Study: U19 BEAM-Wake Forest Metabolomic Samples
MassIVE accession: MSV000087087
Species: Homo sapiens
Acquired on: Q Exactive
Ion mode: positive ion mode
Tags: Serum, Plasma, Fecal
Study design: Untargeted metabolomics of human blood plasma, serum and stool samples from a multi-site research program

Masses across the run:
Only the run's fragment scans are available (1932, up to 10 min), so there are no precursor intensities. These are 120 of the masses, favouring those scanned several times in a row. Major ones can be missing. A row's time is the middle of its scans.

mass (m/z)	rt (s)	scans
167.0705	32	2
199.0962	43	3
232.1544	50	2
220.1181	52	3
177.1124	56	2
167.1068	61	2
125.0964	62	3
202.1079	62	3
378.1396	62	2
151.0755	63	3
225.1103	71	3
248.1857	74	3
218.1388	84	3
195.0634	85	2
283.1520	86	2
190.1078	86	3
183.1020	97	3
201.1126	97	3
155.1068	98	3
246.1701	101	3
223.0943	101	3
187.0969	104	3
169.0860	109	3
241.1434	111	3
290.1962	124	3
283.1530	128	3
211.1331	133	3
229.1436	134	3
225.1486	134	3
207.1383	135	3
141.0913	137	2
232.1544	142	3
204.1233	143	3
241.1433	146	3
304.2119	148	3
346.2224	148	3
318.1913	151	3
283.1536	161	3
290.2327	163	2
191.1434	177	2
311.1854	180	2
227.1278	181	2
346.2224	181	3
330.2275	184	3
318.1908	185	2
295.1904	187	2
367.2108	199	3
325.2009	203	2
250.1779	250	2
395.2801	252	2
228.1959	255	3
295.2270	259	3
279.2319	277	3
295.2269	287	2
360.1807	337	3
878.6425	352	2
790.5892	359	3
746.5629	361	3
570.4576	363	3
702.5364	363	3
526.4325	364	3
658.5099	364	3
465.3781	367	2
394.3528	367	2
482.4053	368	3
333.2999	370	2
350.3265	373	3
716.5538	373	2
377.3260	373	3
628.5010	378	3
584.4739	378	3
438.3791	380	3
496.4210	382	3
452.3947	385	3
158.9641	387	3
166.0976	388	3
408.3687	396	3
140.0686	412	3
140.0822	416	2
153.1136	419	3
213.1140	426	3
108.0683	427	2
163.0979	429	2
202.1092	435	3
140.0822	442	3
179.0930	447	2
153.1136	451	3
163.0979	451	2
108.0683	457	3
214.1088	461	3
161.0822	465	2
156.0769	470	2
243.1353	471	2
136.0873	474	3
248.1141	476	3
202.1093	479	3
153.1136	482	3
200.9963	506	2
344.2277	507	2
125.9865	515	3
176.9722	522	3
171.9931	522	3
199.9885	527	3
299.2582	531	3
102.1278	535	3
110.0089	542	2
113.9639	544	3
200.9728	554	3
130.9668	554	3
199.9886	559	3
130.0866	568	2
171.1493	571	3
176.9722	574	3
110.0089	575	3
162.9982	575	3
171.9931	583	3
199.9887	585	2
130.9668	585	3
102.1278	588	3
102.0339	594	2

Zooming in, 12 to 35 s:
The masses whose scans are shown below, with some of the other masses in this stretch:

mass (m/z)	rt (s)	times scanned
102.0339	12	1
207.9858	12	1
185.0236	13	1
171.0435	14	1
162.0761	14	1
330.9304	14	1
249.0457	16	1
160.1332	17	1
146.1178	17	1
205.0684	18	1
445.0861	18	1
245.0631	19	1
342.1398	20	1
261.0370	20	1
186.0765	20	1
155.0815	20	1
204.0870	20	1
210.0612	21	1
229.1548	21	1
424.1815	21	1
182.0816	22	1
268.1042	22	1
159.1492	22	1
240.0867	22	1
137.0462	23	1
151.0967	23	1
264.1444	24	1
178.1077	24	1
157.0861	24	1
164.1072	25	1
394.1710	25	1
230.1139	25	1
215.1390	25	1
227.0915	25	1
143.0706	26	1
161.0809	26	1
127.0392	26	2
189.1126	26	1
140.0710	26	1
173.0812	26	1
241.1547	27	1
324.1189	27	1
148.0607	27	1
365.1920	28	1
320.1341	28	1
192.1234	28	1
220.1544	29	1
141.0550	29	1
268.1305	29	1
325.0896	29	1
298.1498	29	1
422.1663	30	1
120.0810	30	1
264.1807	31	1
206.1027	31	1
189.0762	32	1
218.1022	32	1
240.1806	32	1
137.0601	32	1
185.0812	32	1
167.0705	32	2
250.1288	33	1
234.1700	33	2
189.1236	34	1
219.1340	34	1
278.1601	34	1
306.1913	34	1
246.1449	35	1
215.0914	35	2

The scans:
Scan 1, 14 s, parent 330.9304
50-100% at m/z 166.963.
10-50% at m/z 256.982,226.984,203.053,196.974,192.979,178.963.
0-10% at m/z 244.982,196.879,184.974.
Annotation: Reads as inorganic or metal-containing ion. Confidence 0.65.

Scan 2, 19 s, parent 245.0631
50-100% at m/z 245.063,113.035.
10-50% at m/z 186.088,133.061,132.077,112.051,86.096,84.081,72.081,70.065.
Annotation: Fragments with one fitting formula: 113.035 C4H5N2O2+, 112.051 C4H6N3O+, 70.065 C4H8N+. Possible markers: 70.065 (proline immonium).

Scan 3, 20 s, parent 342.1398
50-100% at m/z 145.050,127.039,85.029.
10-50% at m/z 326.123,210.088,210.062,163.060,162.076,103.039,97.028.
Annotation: Ion formula C12H24NO10+; adduct and structure open. Confidence 0.99.
Peaks: m/z 85.029 C4H5O2+; m/z 97.028 C5H5O2+; m/z 103.039 C4H7O3+; m/z 127.039 C6H7O3+; m/z 145.050 C6H9O4+; m/z 162.076 C6H12NO4+; m/z 163.060 C6H11O5+

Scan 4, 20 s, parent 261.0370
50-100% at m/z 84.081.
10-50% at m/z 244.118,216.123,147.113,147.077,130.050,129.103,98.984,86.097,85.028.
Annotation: Neutral losses: C6H10O5 to 98.984. Fragments with one fitting formula: 130.050 C5H8NO3+, 85.028 C4H5O2+, 84.081 C5H10N+. Possible markers: 84.081 (lysine or pipecolate immonium).

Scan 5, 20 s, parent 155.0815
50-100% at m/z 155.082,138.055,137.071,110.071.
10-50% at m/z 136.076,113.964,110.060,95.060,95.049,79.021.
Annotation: Ion formula C7H11N2O2+; adduct and structure open. Confidence 0.99.
Peaks: m/z 95.049 C6H7O+ (CH4N2O lost); m/z 95.060 C5H7N2+ (C2H4O2 lost); m/z 110.060 C6H8NO+ (CH3NO lost); m/z 137.071 C7H9N2O+ (H2O lost); m/z 138.055 C7H8NO2+ (NH3 lost); m/z 155.082 C7H11N2O2+ precursor

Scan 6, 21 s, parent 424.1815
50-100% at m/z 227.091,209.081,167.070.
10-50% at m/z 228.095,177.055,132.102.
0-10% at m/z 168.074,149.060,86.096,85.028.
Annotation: Likely formula C17H26O11 ([M+NH4]+, ion C17H30NO11+). Confidence 0.97.
Possible structures for C17H26O11 [M+NH4]+ (probability): COc1cc(C(O)C(O)CO)cc(OC)c1OC1OC(CO)C(O)C(O)C1O: 0.15; COc1cc(C(O)C(CO)OC2OC(CO)C(O)C(O)C2O)cc(OC)c1O: 0.13; COc1cc(C(OC2OC(CO)C(O)C(O)C2O)C(O)CO)cc(OC)c1O: 0.12; COc1cc(C(O)C(O)COC2OC(CO)C(O)C(O)C2O)cc(OC)c1O: 0.03; none of these: 0.57
Peaks: m/z 85.028 C4H5O2+; m/z 149.060 C9H9O2+; m/z 167.070 C9H11O3+; m/z 177.055 C10H9O3+; m/z 209.081 C11H13O4+; m/z 227.091 C11H15O5+

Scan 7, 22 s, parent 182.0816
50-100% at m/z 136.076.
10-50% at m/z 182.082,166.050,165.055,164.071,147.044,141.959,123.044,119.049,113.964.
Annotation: Ion formula C9H12NO3+; adduct and structure open. Confidence 1.00.
Peaks: m/z 119.049 C8H7O+ (CH5NO2 lost); m/z 123.044 C7H7O2+ (C2H5NO lost); m/z 136.076 C8H10NO+ (CH2O2 lost); m/z 147.044 C9H7O2+ (H2O + NH3 lost); m/z 164.071 C9H10NO2+ (H2O lost); m/z 165.055 C9H9O3+ (NH3 lost); m/z 166.050 C8H8NO3+ (CH4 lost); m/z 182.082 C9H12NO3+ precursor

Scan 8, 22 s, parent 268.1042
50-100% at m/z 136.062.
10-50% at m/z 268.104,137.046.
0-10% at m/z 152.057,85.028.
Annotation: Best structure, with high confidence: Adenosine, Nc1ncnc2c1ncn2C1OC(CO)C(O)C1O (C10H13N5O4, [M+H]+). Confidence 0.91. Class: Purine nucleosides.
Possible structures for C10H13N5O4 [M+H]+ (probability): Adenosine, Nc1ncnc2c1ncn2C1OC(CO)C(O)C1O: 0.91; none of these: 0.09
Peaks: m/z 136.062 C5H6N5+ protonated adenine; m/z 137.046 C5H5N4O+; m/z 152.057 C5H6N5O+; m/z 268.104 C10H14N5O4+ precursor

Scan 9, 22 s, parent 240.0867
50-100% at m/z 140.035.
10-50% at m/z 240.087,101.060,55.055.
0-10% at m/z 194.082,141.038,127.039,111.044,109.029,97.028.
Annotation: Likely formula C11H13NO5 ([M+H]+, ion C11H14NO5+). Confidence 0.94.
Peaks: m/z 55.055 C4H7+; m/z 97.028 C5H5O2+; m/z 101.060 C5H9O2+; m/z 109.029 C6H5O2+; m/z 111.044 C6H7O2+; m/z 127.039 C6H7O3+; m/z 140.035 C6H6NO3+; m/z 194.082 C10H12NO3+ (CH2O2 lost); m/z 240.087 C11H14NO5+ precursor

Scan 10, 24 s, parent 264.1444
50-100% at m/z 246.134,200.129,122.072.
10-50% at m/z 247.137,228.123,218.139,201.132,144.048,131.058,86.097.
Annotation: Likely formula C11H21NO6 ([M+H]+, ion C11H22NO6+). Confidence 0.97. Class: Carboxylic acids and derivatives.
Possible structures for C11H21NO6 [M+H]+ (probability): CC(C)CC(NCC(=O)C(O)C(O)CO)C(=O)O: 0.19; CC(C)CC(NCC1(O)OCC(O)C1O)C(=O)O (in silico): 0.06; none of these: 0.75
Peaks: m/z 86.097 C5H12N+; m/z 200.129 C10H18NO3+ (CH2O2 + H2O lost); m/z 218.139 C10H20NO4+ (CH2O2 lost); m/z 228.123 C11H18NO4+ (2 H2O lost); m/z 246.134 C11H20NO5+ (H2O lost)

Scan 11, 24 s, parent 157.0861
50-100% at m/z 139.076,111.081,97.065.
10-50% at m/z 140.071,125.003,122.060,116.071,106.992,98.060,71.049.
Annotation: Neutral losses: H2O to 139.076, CH2O2 to 111.081, C2H4O2 to 97.065. Fragments with one fitting formula: 139.076 C8H11O2+, 116.071 C5H10NO2+, 111.081 C7H11O+, 98.060 C5H8NO+, 97.065 C6H9O+, 71.049 C4H7O+.

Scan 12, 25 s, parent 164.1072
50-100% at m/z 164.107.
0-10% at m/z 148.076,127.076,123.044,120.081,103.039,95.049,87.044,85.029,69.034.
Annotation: Ion formula C10H14NO+; adduct and structure open. Confidence 0.96.
Peaks: m/z 69.034 C4H5O+ (C6H9N lost); m/z 95.049 C6H7O+ (C4H7N lost); m/z 120.081 C8H10N+ (C2H4O lost); m/z 148.076 C9H10NO+ (CH4 lost); m/z 164.107 C10H14NO+ precursor

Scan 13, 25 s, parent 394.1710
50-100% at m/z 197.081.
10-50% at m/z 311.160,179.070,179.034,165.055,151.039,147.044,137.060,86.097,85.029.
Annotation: Likely formula C16H24O10 ([M+NH4]+, ion C16H28NO10+). Confidence 0.96.
Possible structures for C16H24O10 [M+NH4]+ (probability): Guaiacylglycerol 2-glucoside, COc1cc(C(O)C(CO)OC2OC(CO)C(O)C(O)C2O)ccc1O: 0.06; COc1cc(C(O)C(O)CO)ccc1OC1OC(CO)C(O)C(O)C1O: 0.06; none of these: 0.88
Peaks: m/z 85.029 C4H5O2+; m/z 137.060 C8H9O2+; m/z 147.044 C9H7O2+; m/z 151.039 C8H7O3+; m/z 165.055 C9H9O3+; m/z 179.034 C9H7O4+; m/z 179.070 C10H11O3+; m/z 197.081 C10H13O4+

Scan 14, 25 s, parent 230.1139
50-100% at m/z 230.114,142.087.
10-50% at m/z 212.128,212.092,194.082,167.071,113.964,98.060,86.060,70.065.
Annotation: Likely formula C9H15N3O4 ([M+H]+, ion C9H16N3O4+). This scan alone may not settle the call. Confidence 0.85.
Peaks: m/z 70.065 C4H8N+; m/z 86.060 C4H8NO+; m/z 98.060 C5H8NO+; m/z 142.087 C7H12NO2+ (C2H4N2O2 lost); m/z 230.114 C9H16N3O4+ precursor

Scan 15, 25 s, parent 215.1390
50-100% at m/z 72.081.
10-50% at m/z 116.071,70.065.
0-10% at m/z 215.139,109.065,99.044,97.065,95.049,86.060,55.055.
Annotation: Likely formula C10H18N2O3 ([M+H]+, ion C10H19N2O3+). Confidence 0.98.
Peaks: m/z 55.055 C4H7+; m/z 70.065 C4H8N+; m/z 72.081 C4H10N+; m/z 86.060 C4H8NO+; m/z 95.049 C6H7O+; m/z 97.065 C6H9O+; m/z 99.044 C5H7O2+; m/z 109.065 C7H9O+; m/z 116.071 C5H10NO2+ (C5H9NO lost); m/z 215.139 C10H19N2O3+ precursor

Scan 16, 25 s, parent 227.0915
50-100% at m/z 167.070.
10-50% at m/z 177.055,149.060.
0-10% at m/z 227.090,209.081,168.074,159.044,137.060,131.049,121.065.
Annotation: Ion formula C11H15O5+; adduct and structure open. Confidence 1.00.
Peaks: m/z 121.065 C8H9O+; m/z 131.049 C9H7O+; m/z 137.060 C8H9O2+ (C3H6O3 lost); m/z 149.060 C9H9O2+ (C2H6O3 lost); m/z 159.044 C10H7O2+; m/z 167.070 C9H11O3+ (C2H4O2 lost); m/z 177.055 C10H9O3+; m/z 209.081 C11H13O4+ (H2O lost); m/z 227.090 C11H15O5+ precursor

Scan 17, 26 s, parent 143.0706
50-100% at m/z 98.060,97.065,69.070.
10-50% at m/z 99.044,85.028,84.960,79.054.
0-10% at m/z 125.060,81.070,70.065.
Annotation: Ion formula C7H11O3+; adduct and structure open. Confidence 0.99.
Peaks: m/z 69.070 C5H9+ (C2H2O3 lost); m/z 79.054 C6H7+ (CH2O2 + H2O lost); m/z 81.070 C6H9+ (CH2O3 lost); m/z 85.028 C4H5O2+ (C3H6O lost); m/z 97.065 C6H9O+ (CH2O2 lost); m/z 99.044 C5H7O2+ (C2H4O lost); m/z 125.060 C7H9O2+ (H2O lost)

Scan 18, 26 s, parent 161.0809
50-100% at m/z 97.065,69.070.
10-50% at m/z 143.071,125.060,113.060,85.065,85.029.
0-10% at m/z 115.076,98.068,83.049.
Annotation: Likely formula C7H12O4 ([M+H]+, ion C7H13O4+). Confidence 0.96.
Peaks: m/z 69.070 C5H9+ (C2H4O4 lost); m/z 83.049 C5H7O+ (C2H6O3 lost); m/z 85.029 C4H5O2+ (C3H8O2 lost); m/z 85.065 C5H9O+ (C2H4O3 lost); m/z 97.065 C6H9O+ (CH2O2 + H2O lost); m/z 113.060 C6H9O2+ (CH4O2 lost); m/z 115.076 C6H11O2+ (CH2O2 lost); m/z 125.060 C7H9O2+ (2 H2O lost); m/z 143.071 C7H11O3+ (H2O lost)

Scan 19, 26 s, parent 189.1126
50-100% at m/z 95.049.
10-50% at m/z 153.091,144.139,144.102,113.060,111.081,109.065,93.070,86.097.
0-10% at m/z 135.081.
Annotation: Neutral losses: 2 H2O to 153.091. Fragments with one fitting formula: 144.102 C7H14NO2+, 113.060 C6H9O2+, 111.081 C7H11O+, 86.097 C5H12N+. Possible markers: 86.097 (leucine or isoleucine immonium).

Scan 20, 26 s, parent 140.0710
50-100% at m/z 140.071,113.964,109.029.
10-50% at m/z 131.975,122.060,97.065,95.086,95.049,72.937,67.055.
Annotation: Best ion formula, uncertain: C7H10NO2+. May be an in-source fragment. Confidence 0.73.
Peaks: m/z 67.055 C5H7+ (C2H3NO2 lost); m/z 95.049 C6H7O+ (CH3NO lost); m/z 97.065 C6H9O+ (HNCO lost); m/z 109.029 C6H5O2+ (CH5N lost); m/z 122.060 C7H8NO+ (H2O lost); m/z 140.071 C7H10NO2+ precursor

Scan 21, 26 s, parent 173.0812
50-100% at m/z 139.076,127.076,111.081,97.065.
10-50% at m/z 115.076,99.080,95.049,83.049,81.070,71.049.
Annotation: Precursor ion composition C8H13O4+; no structure assigned.
Peaks: m/z 71.049 C4H7O+; m/z 81.070 C6H9+ (C2H4O4 lost); m/z 83.049 C5H7O+ (C3H6O3 lost); m/z 95.049 C6H7O+ (C2H6O3 lost); m/z 97.065 C6H9O+ (C2H4O3 lost); m/z 99.080 C6H11O+ (C2H2O3 lost); m/z 111.081 C7H11O+ (CH2O3 lost); m/z 115.076 C6H11O2+ (C2H2O2 lost); m/z 127.076 C7H11O2+ (CH2O2 lost)

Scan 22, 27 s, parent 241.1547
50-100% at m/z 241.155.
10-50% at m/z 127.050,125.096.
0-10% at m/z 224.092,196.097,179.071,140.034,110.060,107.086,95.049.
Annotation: Best ion formula, uncertain: C12H21N2O3+. Confidence 0.88.
Peaks: m/z 95.049 C6H7O+; m/z 107.086 C8H11+; m/z 110.060 C6H8NO+; m/z 125.096 C8H13O+; m/z 127.050 C5H7N2O2+; m/z 140.034 C6H6NO3+; m/z 196.097 C10H14NO3+ (C2H7N lost); m/z 241.155 C12H21N2O3+ precursor

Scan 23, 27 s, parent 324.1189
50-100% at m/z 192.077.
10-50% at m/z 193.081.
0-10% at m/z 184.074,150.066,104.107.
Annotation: Neutral losses: C5H8O4 to 192.077. Ranked ion formulas (unconfirmed): C14H18N3O6+ 0.85. The first would be C14H17N3O6 as [M+H]+. Assuming C14H18N3O6+: assigned ions: 192.077 C9H10N3O2+, 150.066 C7H8N3O+.

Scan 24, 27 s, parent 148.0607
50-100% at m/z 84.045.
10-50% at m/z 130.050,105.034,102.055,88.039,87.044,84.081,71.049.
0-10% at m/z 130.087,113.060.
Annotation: Tentatively glutamic acid, NC(CCC(=O)O)C(=O)O (C5H9NO4, [M+H]+). Confidence 0.63.
Possible structures for C5H9NO4 [M+H]+ (probability): glutamic acid, NC(CCC(=O)O)C(=O)O: 0.63; none of these: 0.37
Peaks: m/z 71.049 C4H7O+ (CH3NO3 lost); m/z 84.045 C4H6NO+ (CH2O2 + H2O lost); m/z 87.044 C4H7O2+ (CH3NO2 lost); m/z 88.039 C3H6NO2+ (C2H4O2 lost); m/z 102.055 C4H8NO2+ (CH2O2 lost); m/z 130.050 C5H8NO3+ (H2O lost)

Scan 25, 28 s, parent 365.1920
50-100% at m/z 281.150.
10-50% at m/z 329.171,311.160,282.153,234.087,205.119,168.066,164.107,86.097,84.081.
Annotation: Best ion formula, uncertain: C15H29N2O8+. Confidence 0.67.
Peaks: m/z 84.081 C5H10N+; m/z 86.097 C5H12N+; m/z 164.107 C10H14NO+; m/z 168.066 C8H10NO3+; m/z 205.119 C8H17N2O4+; m/z 281.150 C14H21N2O4+; m/z 311.160 C15H23N2O5+ (3 H2O lost); m/z 329.171 C15H25N2O6+ (2 H2O lost)

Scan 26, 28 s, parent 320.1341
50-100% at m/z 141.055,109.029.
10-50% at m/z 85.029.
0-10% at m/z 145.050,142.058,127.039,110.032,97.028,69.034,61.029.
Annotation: Ion formula C13H22NO8+; adduct and structure open. Confidence 1.00.
Peaks: m/z 85.029 C4H5O2+; m/z 97.028 C5H5O2+; m/z 109.029 C6H5O2+; m/z 127.039 C6H7O3+; m/z 141.055 C7H9O3+; m/z 145.050 C6H9O4+

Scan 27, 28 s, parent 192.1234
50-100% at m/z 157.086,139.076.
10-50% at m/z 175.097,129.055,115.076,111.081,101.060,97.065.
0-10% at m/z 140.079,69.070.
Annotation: Likely formula C8H14O4 ([M+NH4]+, ion C8H18NO4+). Confidence 0.96.
Peaks: m/z 69.070 C5H9+; m/z 97.065 C6H9O+; m/z 101.060 C5H9O2+ (C3H9NO2 lost); m/z 111.081 C7H11O+; m/z 115.076 C6H11O2+ (C2H7NO2 lost); m/z 129.055 C6H9O3+; m/z 139.076 C8H11O2+ (2 H2O + NH3 lost); m/z 157.086 C8H13O3+ (H2O + NH3 lost); m/z 175.097 C8H15O4+ (NH3 lost)

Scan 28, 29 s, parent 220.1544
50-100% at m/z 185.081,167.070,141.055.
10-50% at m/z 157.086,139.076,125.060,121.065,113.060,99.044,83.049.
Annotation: Ion formula C10H22NO4+; adduct and structure open. This scan alone may not settle the call.

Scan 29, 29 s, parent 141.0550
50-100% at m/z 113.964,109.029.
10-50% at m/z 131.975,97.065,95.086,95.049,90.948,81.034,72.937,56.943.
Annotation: Likely formula C7H8O3 ([M+H]+, ion C7H9O3+).

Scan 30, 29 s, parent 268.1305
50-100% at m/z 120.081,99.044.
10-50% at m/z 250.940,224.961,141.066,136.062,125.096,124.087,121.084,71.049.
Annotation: Fragments with one fitting formula: 141.066 C6H9N2O2+, 136.062 C5H6N5+, 125.096 C8H13O+, 124.087 C6H10N3+, 120.081 C8H10N+, 99.044 C5H7O2+, 71.049 C4H7O+. Possible markers: 136.062 (protonated adenine), 120.081 (phenylalanine immonium).

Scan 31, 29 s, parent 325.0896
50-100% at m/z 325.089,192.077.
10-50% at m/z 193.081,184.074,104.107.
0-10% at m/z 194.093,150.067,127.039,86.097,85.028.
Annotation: Ion formula C13H18NaO8+; adduct and structure open. Another ion of the same compound would help confirm this.

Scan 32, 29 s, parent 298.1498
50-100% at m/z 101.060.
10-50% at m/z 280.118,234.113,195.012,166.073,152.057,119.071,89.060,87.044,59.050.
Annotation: Best ion formula, uncertain: C11H24NO8+. This scan alone may not settle the call. Confidence 0.67.
Peaks: m/z 59.050 C3H7O+; m/z 87.044 C4H7O2+; m/z 89.060 C4H9O2+; m/z 101.060 C5H9O2+; m/z 119.071 C5H11O3+

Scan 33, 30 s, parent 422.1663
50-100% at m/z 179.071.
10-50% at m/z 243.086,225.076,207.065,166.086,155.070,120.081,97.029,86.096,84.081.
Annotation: Ion formula C17H28NO11+; adduct and structure open. Confidence 0.99.
Peaks: m/z 97.029 C5H5O2+; m/z 155.070 C8H11O3+; m/z 166.086 C9H12NO2+; m/z 179.071 C10H11O3+; m/z 207.065 C11H11O4+; m/z 225.076 C11H13O5+; m/z 243.086 C11H15O6+

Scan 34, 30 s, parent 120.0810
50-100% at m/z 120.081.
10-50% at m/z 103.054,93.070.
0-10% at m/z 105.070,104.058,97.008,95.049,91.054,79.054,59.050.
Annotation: Ion formula C8H10N+; adduct and structure open. Confidence 1.00.
Peaks: m/z 79.054 C6H7+ (C2H3N lost); m/z 91.054 C7H7+ (CH3N lost); m/z 93.070 C7H9+ (HCN lost); m/z 103.054 C8H7+ (NH3 lost); m/z 120.081 C8H10N+ precursor

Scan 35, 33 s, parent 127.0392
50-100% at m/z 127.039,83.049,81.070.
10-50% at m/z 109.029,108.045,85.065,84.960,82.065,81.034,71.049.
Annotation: Ion formula C6H7O3+; adduct and structure open. Confidence 1.00.
Peaks: m/z 71.049 C4H7O+ (C2O2 lost); m/z 81.034 C5H5O+ (CH2O2 lost); m/z 83.049 C5H7O+ (CO2 lost); m/z 109.029 C6H5O2+ (H2O lost); m/z 127.039 C6H7O3+ precursor

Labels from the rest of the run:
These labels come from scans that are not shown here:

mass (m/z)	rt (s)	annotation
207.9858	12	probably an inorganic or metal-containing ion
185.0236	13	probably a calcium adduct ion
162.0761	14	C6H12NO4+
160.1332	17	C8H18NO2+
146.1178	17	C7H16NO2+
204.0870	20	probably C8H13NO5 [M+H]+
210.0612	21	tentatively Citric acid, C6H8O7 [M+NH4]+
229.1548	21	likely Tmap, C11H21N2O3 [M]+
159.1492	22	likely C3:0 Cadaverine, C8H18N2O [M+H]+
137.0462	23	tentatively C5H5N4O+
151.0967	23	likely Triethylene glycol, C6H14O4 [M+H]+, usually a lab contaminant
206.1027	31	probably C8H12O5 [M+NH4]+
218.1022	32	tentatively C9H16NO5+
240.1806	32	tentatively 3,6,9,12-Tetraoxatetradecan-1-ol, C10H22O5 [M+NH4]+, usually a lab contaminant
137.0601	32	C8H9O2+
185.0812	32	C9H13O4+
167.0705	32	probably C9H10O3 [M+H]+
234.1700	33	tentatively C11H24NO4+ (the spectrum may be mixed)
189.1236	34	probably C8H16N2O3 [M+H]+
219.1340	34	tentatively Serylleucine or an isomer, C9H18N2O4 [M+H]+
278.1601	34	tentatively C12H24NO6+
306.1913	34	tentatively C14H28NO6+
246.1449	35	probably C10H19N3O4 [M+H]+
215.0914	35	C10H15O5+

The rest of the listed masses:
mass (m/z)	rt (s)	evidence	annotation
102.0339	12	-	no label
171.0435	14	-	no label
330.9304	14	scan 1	probably an inorganic or metal-containing ion
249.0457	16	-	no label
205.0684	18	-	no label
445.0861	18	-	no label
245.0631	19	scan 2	no label
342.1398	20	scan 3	C12H24NO10+
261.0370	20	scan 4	no label
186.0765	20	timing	probably [M+H-H2O]+ of the molecule that gives 204.0870 (C8H13NO5)
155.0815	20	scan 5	C7H11N2O2+
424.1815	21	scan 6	probably C17H26O11 [M+NH4]+
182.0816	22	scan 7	C9H12NO3+
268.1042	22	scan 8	Adenosine, C10H13N5O4 [M+H]+
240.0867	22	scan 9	probably C11H13NO5 [M+H]+
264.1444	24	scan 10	probably C11H21NO6 [M+H]+
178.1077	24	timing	probably [M+NH4]+ of the molecule that gives 161.0809 (C7H12O4)
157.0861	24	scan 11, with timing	probably [M+H-H2O]+ of the molecule that gives 192.1234 (C8H14O4)
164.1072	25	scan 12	C10H14NO+
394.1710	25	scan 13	probably C16H24O10 [M+NH4]+
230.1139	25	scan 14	probably C9H15N3O4 [M+H]+
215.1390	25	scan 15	probably C10H18N2O3 [M+H]+
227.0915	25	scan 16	C11H15O5+
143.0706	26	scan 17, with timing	probably [M+H-H2O]+ of the molecule that gives 161.0809 (C7H12O4)
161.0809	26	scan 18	probably C7H12O4 [M+H]+
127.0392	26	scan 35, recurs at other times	C6H7O3+ (perhaps background, or a peak's tail)
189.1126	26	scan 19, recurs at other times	no label (perhaps background, or a peak's tail)
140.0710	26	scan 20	tentatively C7H10NO2+
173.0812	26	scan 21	C8H13O4+
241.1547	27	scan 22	tentatively C12H21N2O3+
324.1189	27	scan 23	no label
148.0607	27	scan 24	tentatively glutamic acid, C5H9NO4 [M+H]+
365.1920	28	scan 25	tentatively C15H29N2O8+
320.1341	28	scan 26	C13H22NO8+
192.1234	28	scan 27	probably C8H14O4 [M+NH4]+
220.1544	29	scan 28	probably C10H22NO4+
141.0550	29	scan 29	probably C7H8O3 [M+H]+
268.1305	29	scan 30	no label
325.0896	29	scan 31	probably C13H18NaO8+
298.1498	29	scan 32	tentatively C11H24NO8+
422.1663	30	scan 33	C17H28NO11+
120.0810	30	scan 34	C8H10N+
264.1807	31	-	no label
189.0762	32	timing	probably [M+H]+ of the molecule that gives 206.1027 (C8H12O5)
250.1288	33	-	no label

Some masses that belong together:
- At 20 s, 2 masses probably come from one molecule, C8H13NO5: 204.0870 [M+H]+ and 186.0765 [M+H-H2O]+.
- At 26 s, 3 masses probably come from one molecule, C7H12O4: 161.0809 [M+H]+, 178.1077 [M+NH4]+ and 143.0706 [M+H-H2O]+.
- At 28 s, 2 masses probably come from one molecule, C8H14O4: 192.1234 [M+NH4]+ and 157.0861 [M+H-H2O]+.
- At 31 s, 2 masses probably come from one molecule, C8H12O5: 206.1027 [M+NH4]+ and 189.0762 [M+H]+.